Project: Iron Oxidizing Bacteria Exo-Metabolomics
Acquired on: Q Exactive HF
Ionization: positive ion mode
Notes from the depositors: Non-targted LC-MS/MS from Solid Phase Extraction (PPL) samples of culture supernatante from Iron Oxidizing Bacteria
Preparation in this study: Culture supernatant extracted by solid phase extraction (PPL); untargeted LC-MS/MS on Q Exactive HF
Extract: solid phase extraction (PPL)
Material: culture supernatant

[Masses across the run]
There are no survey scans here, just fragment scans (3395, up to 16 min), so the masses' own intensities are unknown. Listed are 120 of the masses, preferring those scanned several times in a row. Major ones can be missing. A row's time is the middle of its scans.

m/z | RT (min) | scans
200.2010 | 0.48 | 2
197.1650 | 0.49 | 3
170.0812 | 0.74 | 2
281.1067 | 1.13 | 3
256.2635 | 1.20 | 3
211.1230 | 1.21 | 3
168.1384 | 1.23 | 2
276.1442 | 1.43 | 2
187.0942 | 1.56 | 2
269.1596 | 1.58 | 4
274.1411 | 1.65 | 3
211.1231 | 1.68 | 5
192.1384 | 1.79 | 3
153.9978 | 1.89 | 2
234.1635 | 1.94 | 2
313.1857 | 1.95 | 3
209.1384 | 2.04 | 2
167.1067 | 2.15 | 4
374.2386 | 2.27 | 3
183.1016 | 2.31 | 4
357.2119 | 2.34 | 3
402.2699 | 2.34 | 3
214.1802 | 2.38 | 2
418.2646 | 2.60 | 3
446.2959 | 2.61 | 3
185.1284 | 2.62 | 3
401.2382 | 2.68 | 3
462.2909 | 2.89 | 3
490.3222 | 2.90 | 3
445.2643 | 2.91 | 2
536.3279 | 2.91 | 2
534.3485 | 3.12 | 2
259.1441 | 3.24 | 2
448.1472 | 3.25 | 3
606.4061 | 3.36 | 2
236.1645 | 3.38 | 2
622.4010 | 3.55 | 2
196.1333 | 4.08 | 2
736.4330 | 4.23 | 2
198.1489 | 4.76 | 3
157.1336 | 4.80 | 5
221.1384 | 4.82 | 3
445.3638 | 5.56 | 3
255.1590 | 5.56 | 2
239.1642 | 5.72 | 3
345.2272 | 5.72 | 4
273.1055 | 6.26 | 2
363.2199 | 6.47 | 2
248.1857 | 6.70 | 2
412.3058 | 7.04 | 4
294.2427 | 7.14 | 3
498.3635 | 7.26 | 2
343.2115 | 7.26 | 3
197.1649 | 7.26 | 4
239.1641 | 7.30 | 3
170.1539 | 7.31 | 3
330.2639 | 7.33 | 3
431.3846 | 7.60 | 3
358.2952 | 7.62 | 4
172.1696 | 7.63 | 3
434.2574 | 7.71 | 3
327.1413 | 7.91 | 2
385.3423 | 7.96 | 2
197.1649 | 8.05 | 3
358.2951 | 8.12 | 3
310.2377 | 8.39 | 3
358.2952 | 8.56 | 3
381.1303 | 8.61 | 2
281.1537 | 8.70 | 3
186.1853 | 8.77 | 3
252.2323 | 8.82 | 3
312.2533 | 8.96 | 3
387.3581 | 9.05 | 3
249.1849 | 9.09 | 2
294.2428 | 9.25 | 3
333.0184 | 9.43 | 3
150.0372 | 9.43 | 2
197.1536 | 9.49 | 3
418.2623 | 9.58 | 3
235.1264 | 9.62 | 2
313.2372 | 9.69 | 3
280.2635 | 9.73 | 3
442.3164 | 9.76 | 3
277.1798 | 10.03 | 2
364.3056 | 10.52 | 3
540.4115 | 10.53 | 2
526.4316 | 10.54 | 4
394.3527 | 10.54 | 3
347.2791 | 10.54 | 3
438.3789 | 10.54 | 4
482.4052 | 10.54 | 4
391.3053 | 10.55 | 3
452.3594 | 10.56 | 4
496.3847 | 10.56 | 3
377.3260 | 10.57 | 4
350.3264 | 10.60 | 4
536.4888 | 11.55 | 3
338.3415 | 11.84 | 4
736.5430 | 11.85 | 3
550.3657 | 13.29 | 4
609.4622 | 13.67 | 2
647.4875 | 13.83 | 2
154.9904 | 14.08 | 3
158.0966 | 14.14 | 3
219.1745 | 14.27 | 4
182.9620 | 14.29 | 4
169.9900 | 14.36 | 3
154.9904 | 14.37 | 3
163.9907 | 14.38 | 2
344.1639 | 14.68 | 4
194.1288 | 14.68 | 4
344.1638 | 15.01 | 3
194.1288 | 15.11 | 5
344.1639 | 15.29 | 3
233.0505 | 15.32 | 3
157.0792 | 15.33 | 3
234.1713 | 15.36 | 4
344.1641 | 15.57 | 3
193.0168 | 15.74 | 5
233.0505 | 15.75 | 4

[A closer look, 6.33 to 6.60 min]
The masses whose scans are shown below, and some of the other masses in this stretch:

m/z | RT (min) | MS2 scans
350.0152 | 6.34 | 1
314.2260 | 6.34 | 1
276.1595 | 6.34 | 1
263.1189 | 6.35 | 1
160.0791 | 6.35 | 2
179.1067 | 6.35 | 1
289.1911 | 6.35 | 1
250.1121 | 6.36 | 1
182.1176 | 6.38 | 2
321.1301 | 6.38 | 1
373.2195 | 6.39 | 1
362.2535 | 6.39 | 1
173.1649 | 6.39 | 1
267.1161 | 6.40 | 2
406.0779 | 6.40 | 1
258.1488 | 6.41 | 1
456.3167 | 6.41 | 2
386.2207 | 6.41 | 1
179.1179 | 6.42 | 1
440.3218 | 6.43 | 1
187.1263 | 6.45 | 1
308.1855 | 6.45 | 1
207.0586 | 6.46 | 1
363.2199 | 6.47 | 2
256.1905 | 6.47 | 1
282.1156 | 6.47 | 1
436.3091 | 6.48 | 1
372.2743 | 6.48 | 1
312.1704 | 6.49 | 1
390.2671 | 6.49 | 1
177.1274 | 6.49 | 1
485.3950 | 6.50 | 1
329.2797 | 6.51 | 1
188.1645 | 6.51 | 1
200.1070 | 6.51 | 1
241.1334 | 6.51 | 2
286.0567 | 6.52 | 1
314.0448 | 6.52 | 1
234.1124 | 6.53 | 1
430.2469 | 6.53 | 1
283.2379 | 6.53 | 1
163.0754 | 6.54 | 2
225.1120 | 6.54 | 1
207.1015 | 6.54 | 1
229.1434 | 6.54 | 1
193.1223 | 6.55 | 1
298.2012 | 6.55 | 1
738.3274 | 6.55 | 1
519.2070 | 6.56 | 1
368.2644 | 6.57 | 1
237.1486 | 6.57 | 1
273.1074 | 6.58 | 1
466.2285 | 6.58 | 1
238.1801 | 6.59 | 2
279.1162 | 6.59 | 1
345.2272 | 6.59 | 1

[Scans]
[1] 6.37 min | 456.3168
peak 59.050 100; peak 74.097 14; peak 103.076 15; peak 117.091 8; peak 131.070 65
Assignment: Ion C21H46NO9+, likely [M+NH4]+ of C21H42O9; structure open.
Peaks:
- 131.070 C6H11O3+
- 117.091 C6H13O2+
- 103.076 C5H11O2+
- 59.050 C3H7O+
Possible structures for C21H42O9 [M+NH4]+ (probability):
- CC(O)COC(C)COC(C)COC(C)COC(C)COC(C)COC(C)C(=O)O (in silico) (6%)
- CC(O)COC(C)COC(C)COC(C)COC(C)COC(C)COCCC(=O)O (4%)
- none of these (90%)

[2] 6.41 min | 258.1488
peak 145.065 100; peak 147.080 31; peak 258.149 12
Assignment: Composition C16H20NO2+; not identified further.
Peaks:
- 258.149 precursor
- 147.080 C10H11O+
- 145.065 C10H9O+

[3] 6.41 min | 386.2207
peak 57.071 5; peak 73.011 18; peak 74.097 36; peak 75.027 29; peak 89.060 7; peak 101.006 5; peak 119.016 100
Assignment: Small ions: 89.060 C4H9O2+, 74.097 C4H12N+. Formula candidates: C16H36NO7S+, score 0.20. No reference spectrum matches.

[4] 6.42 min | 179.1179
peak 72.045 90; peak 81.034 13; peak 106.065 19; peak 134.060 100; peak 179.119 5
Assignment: Composition C10H15N2O+; not identified further.
Peaks:
- 179.119 precursor
- 134.060 C8H8NO+ (C2H7N lost)
- 106.065 C7H8N+ (C3H7NO lost)
- 81.034 C5H5O+ (C5H10N2 lost)
- 72.045 C3H6NO+

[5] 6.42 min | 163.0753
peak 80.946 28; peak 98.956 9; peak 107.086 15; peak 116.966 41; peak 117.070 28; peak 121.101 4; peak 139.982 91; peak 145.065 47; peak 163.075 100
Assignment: Composition C10H11O2+; not identified further. This scan alone may not settle the call.

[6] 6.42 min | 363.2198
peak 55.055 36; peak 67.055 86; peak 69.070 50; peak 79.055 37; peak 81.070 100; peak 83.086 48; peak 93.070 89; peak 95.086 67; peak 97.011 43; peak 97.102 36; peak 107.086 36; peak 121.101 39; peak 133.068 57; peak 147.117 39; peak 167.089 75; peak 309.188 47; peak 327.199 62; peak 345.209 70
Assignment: Tentative composition C18H35O5S+.
Peaks:
- 167.089 C10H15S+
- 147.117 C11H15+
- 133.068 C6H13OS+
- 121.101 C9H13+
- 107.086 C8H11+
- 97.102 C7H13+
- 97.011 C5H5S+
- 95.086 C7H11+
- 93.070 C7H9+
- 83.086 C6H11+
- 81.070 C6H9+
- 79.055 C6H7+
- 69.070 C5H9+
- 67.055 C5H7+
- 55.055 C4H7+

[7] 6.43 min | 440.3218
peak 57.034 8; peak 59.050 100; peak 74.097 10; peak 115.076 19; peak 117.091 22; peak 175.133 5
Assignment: Tentative composition C21H46NO8+.
Peaks:
- 175.133 C9H19O3+
- 117.091 C6H13O2+
- 115.076 C6H11O2+
- 59.050 C3H7O+
- 57.034 C3H5O+

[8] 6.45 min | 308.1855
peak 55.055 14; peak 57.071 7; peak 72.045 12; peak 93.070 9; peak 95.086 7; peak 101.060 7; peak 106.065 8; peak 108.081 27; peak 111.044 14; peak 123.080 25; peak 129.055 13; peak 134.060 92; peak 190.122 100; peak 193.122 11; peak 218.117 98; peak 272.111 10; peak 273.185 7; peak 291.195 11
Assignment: Ion C17H26NO4+, likely [M+H]+ of C17H25NO4; structure open.
Peaks:
- 218.117 C13H16NO2+ (C4H10O2 lost)
- 193.122 C12H17O2+
- 190.122 C12H16NO+
- 134.060 C8H8NO+
- 129.055 C6H9O3+
- 123.080 C8H11O+
- 111.044 C6H7O2+
- 108.081 C7H10N+
- 106.065 C7H8N+
- 101.060 C5H9O2+
- 95.086 C7H11+
- 93.070 C7H9+
- 72.045 C3H6NO+
- 57.071 C4H9+
- 55.055 C4H7+

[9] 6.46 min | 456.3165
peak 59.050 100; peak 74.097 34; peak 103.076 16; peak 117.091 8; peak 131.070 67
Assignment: Composition C21H46NO9+; not identified further.
Peaks:
- 131.070 C6H11O3+
- 117.091 C6H13O2+
- 103.076 C5H11O2+
- 59.050 C3H7O+

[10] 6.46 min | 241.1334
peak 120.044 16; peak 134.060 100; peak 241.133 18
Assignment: Ion C15H17N2O+, likely [M+H]+ of C15H16N2O; structure open.
Peaks:
- 241.133 precursor
- 134.060 C8H8NO+
- 120.044 C7H6NO+
Possible structures for C15H16N2O [M+H]+ (probability):
- bis[4-(methylamino)phenyl]methanone, CNc1ccc(C(=O)c2ccc(NC)cc2)cc1 (46%)
- 1,3-Dimethyl-1,3-diphenylurea, CN(C(=O)N(C)c1ccccc1)c1ccccc1 (4%)
- none of these (50%)

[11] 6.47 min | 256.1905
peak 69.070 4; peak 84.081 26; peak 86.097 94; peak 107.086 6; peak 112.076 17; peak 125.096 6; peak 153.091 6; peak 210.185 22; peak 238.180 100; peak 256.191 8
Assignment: Ion C14H26NO3+, likely [M+H]+ of C14H25NO3; structure open.
Peaks:
- 256.191 precursor
- 238.180 C14H24NO2+ (H2O lost)
- 210.185 C13H24NO+ (CH2O2 lost)
- 153.091 C9H13O2+
- 125.096 C8H13O+
- 112.076 C6H10NO+
- 107.086 C8H11+
- 86.097 C5H12N+
- 84.081 C5H10N+
- 69.070 C5H9+
Possible structures for C14H25NO3 [M+H]+ (probability):
- O=C(O)CCCCCCCC(=O)N1CCCCC1 (in silico) (20%)
- none of these (80%)

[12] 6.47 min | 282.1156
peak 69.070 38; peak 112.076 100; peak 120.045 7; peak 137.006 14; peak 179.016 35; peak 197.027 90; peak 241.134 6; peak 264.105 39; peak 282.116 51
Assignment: Ion C14H20NO3S+, likely [M+H]+ of C14H19NO3S; structure open.
Peaks:
- 282.116 precursor
- 197.027 C9H9O3S+ (C5H11N lost)
- 179.016 C9H7O2S+
- 137.006 C7H5OS+
- 120.045 C7H6NO+
- 112.076 C6H10NO+
- 69.070 C5H9+

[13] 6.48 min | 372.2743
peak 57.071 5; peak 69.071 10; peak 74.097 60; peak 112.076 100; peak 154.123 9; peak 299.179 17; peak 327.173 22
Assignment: Tentative composition C20H38NO5+.
Peaks:
- 154.123 C9H16NO+
- 112.076 C6H10NO+
- 74.097 C4H12N+
- 69.071 C5H9+
- 57.071 C4H9+

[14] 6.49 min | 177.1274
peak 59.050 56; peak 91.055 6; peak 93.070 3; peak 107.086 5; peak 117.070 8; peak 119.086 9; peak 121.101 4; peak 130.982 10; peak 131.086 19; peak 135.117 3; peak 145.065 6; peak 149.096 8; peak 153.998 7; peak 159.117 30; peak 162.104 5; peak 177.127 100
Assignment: Ion C12H17O+, likely [M+H]+ of C12H16O; structure open.
Peaks:
- 177.127 precursor
- 159.117 C12H15+ (H2O lost)
- 149.096 C10H13O+ (C2H4 lost)
- 135.117 C10H15+ (C2H2O lost)
- 131.086 C10H11+ (C2H6O lost)
- 121.101 C9H13+ (C3H4O lost)
- 119.086 C9H11+ (C3H6O lost)
- 117.070 C9H9+ (C3H8O lost)
- 107.086 C8H11+ (C4H6O lost)
- 93.070 C7H9+ (C5H8O lost)
- 91.055 C7H7+ (C5H10O lost)
- 59.050 C3H7O+

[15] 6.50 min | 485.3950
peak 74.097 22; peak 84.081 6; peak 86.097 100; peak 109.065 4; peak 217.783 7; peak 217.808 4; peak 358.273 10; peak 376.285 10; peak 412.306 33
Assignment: Formula only (level 4): ion C27H53N2O5+; adduct uncertain.
Peaks:
- 412.306 C23H42NO5+ (C4H11N lost)
- 109.065 C7H9O+
- 86.097 C5H12N+
- 84.081 C5H10N+
- 74.097 C4H12N+

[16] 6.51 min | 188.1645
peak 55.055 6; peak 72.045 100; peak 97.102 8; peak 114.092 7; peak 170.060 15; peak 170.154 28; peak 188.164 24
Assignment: Ion C10H22NO2+, likely [M+H]+ of C10H21NO2; structure open.
Peaks:
- 188.164 precursor
- 170.154 C10H20NO+ (H2O lost)
- 114.092 C6H12NO+ (C4H10O lost)
- 97.102 C7H13+ (C3H9NO2 lost)
- 72.045 C3H6NO+
- 55.055 C4H7+

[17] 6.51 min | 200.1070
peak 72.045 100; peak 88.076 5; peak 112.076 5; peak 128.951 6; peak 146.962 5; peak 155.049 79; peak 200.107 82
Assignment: Ion C13H14NO+, likely [M+H]+ of C13H13NO; structure open.
Peaks:
- 200.107 precursor
- 155.049 C11H7O+ (C2H7N lost)
- 112.076 C6H10NO+ (C7H4 lost)
- 72.045 C3H6NO+

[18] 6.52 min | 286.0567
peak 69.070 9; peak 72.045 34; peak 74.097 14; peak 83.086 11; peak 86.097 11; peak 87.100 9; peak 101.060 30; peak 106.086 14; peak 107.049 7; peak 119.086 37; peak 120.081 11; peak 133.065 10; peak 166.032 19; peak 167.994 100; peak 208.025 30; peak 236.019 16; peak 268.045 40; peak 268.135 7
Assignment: Composition C12H16NO3S2+; not identified further. This ion alone may not settle the call.
Peaks:
- 208.025 C10H10NS2+ (C2H6O3 lost)
- 167.994 C7H6NS2+
- 166.032 C8H8NOS+
- 133.065 C9H9O+
- 120.081 C8H10N+
- 119.086 C9H11+
- 107.049 C7H7O+
- 106.086 C4H12NO2+
- 101.060 C5H9O2+
- 86.097 C5H12N+
- 83.086 C6H11+
- 74.097 C4H12N+
- 72.045 C3H6NO+
- 69.070 C5H9+

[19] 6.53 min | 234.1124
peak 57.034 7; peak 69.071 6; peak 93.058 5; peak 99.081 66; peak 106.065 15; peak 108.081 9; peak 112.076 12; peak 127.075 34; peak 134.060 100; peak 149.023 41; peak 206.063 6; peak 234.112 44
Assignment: Ion C13H16NO3+, likely [M+H]+ of C13H15NO3; structure open.
Peaks:
- 234.112 precursor
- 149.023 C8H5O3+ (C5H11N lost)
- 134.060 C8H8NO+
- 127.075 C7H11O2+
- 112.076 C6H10NO+
- 108.081 C7H10N+
- 106.065 C7H8N+
- 99.081 C6H11O+
- 69.071 C5H9+
- 57.034 C3H5O+
Possible structures for C13H15NO3 [M+H]+ (probability):
- 1-BCP, O=C(c1ccc2c(c1)OCO2)N1CCCCC1 (17%)
- none of these (83%)

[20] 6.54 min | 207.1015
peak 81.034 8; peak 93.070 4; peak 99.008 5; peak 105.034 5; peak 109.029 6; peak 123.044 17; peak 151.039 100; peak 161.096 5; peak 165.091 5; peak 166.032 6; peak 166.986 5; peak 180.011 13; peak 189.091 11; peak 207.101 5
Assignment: Composition C12H15O3+; not identified further.
Peaks:
- 207.101 precursor
- 189.091 C12H13O2+ (H2O lost)
- 165.091 C10H13O2+ (C2H2O lost)
- 161.096 C11H13O+ (CH2O2 lost)
- 151.039 C8H7O3+ (C4H8 lost)
- 123.044 C7H7O2+ (C5H8O lost)
- 109.029 C6H5O2+ (C6H10O lost)
- 105.034 C7H5O+
- 99.008 C4H3O3+
- 93.070 C7H9+
- 81.034 C5H5O+

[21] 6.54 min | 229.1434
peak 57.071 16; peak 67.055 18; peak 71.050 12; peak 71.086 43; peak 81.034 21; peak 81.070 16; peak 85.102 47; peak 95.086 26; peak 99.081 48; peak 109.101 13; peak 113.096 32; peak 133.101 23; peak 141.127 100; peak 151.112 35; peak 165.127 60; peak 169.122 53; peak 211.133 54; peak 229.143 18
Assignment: Composition C12H21O4+; not identified further.
Peaks:
- 229.143 precursor
- 211.133 C12H19O3+ (H2O lost)
- 169.122 C10H17O2+ (C2H4O2 lost)
- 165.127 C11H17O+ (CH2O2 + H2O lost)
- 151.112 C10H15O+ (C2H6O3 lost)
- 141.127 C9H17O+ (C3H4O3 lost)
- 133.101 C10H13+
- 113.096 C7H13O+
- 109.101 C8H13+
- 99.081 C6H11O+
- 95.086 C7H11+
- 85.102 C6H13+
- 81.070 C6H9+
- 81.034 C5H5O+
- 71.086 C5H11+
- 71.050 C4H7O+
- 67.055 C5H7+
- 57.071 C4H9+

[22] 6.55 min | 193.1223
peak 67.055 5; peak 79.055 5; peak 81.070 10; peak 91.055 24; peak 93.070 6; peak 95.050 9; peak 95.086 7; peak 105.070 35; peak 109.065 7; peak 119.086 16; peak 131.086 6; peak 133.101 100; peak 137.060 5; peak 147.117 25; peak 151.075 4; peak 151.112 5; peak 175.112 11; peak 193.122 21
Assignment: Composition C12H17O2+; not identified further.
Peaks:
- 193.122 precursor
- 175.112 C12H15O+ (H2O lost)
- 151.112 C10H15O+ (C2H2O lost)
- 151.075 C9H11O2+ (C3H6 lost)
- 147.117 C11H15+ (CH2O2 lost)
- 137.060 C8H9O2+ (C4H8 lost)
- 133.101 C10H13+ (C2H4O2 lost)
- 131.086 C10H11+ (C2H6O2 lost)
- 119.086 C9H11+ (C3H6O2 lost)
- 109.065 C7H9O+ (C5H8O lost)
- 105.070 C8H9+ (C4H8O2 lost)
- 95.086 C7H11+ (C5H6O2 lost)
- 95.050 C6H7O+ (C6H10O lost)
- 93.070 C7H9+
- 91.055 C7H7+
- 81.070 C6H9+
- 79.055 C6H7+
- 67.055 C5H7+

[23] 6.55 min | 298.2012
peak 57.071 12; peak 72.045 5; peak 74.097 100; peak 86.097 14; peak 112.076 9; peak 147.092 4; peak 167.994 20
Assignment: Composition C16H28NO4+; not identified further.
Peaks:
- 112.076 C6H10NO+
- 86.097 C5H12N+
- 74.097 C4H12N+
- 72.045 C3H6NO+
- 57.071 C4H9+

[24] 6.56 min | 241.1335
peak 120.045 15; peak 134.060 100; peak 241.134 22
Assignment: Ion C15H17N2O+, likely [M+H]+ of C15H16N2O; structure open.
Peaks:
- 241.134 precursor
- 134.060 C8H8NO+
- 120.045 C7H6NO+
Possible structures for C15H16N2O [M+H]+ (probability):
- bis[4-(methylamino)phenyl]methanone, CNc1ccc(C(=O)c2ccc(NC)cc2)cc1 (46%)
- 1,3-Dimethyl-1,3-diphenylurea, CN(C(=O)N(C)c1ccccc1)c1ccccc1 (4%)
- none of these (50%)

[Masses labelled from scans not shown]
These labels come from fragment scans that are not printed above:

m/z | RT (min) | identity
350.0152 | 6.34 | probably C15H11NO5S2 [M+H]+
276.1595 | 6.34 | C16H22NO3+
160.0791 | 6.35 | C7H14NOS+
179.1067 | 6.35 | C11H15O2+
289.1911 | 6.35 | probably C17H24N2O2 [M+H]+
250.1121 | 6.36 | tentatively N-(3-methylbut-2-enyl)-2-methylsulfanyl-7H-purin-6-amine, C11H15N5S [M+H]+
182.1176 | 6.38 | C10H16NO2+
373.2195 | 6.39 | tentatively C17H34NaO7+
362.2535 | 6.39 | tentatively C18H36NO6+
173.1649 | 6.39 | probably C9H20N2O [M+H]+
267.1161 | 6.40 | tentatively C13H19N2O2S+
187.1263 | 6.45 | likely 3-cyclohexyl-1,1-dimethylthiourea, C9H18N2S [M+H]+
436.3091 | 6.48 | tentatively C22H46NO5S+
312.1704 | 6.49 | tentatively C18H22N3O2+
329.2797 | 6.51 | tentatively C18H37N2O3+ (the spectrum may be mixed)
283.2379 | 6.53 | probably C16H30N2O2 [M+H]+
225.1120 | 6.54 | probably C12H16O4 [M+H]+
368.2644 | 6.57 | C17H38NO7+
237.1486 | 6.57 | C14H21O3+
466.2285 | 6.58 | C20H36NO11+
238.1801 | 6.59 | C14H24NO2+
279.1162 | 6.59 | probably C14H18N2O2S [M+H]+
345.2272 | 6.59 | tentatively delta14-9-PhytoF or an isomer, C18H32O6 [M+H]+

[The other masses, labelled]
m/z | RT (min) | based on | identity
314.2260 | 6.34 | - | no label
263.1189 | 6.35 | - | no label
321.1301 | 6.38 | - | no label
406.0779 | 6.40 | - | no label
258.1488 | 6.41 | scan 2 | C16H20NO2+
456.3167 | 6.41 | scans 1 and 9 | probably C21H42O9 [M+NH4]+
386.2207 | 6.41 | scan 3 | no label
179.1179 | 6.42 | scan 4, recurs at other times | C10H15N2O+ (perhaps background, or a peak's tail)
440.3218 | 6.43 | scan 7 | tentatively C21H46NO8+
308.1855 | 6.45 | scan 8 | probably C17H25NO4 [M+H]+
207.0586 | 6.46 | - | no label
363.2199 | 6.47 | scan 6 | tentatively C18H35O5S+
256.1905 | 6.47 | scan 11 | probably C14H25NO3 [M+H]+
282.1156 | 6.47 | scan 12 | probably C14H19NO3S [M+H]+
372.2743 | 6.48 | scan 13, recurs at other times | tentatively C20H38NO5+ (perhaps background, or a peak's tail)
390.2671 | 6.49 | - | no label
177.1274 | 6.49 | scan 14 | probably C12H16O [M+H]+
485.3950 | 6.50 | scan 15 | C27H53N2O5+
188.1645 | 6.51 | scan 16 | probably C10H21NO2 [M+H]+
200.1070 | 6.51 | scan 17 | probably C13H13NO [M+H]+
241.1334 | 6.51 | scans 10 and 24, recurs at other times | probably C15H16N2O [M+H]+ (perhaps background, or a peak's tail)
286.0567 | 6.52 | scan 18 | probably C12H16NO3S2+
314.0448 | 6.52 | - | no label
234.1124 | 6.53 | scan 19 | probably C13H15NO3 [M+H]+
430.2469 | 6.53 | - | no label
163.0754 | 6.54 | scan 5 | probably C10H11O2+
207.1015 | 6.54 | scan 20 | C12H15O3+
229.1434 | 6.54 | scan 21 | C12H21O4+
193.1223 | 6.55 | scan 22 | C12H17O2+
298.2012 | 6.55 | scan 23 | C16H28NO4+
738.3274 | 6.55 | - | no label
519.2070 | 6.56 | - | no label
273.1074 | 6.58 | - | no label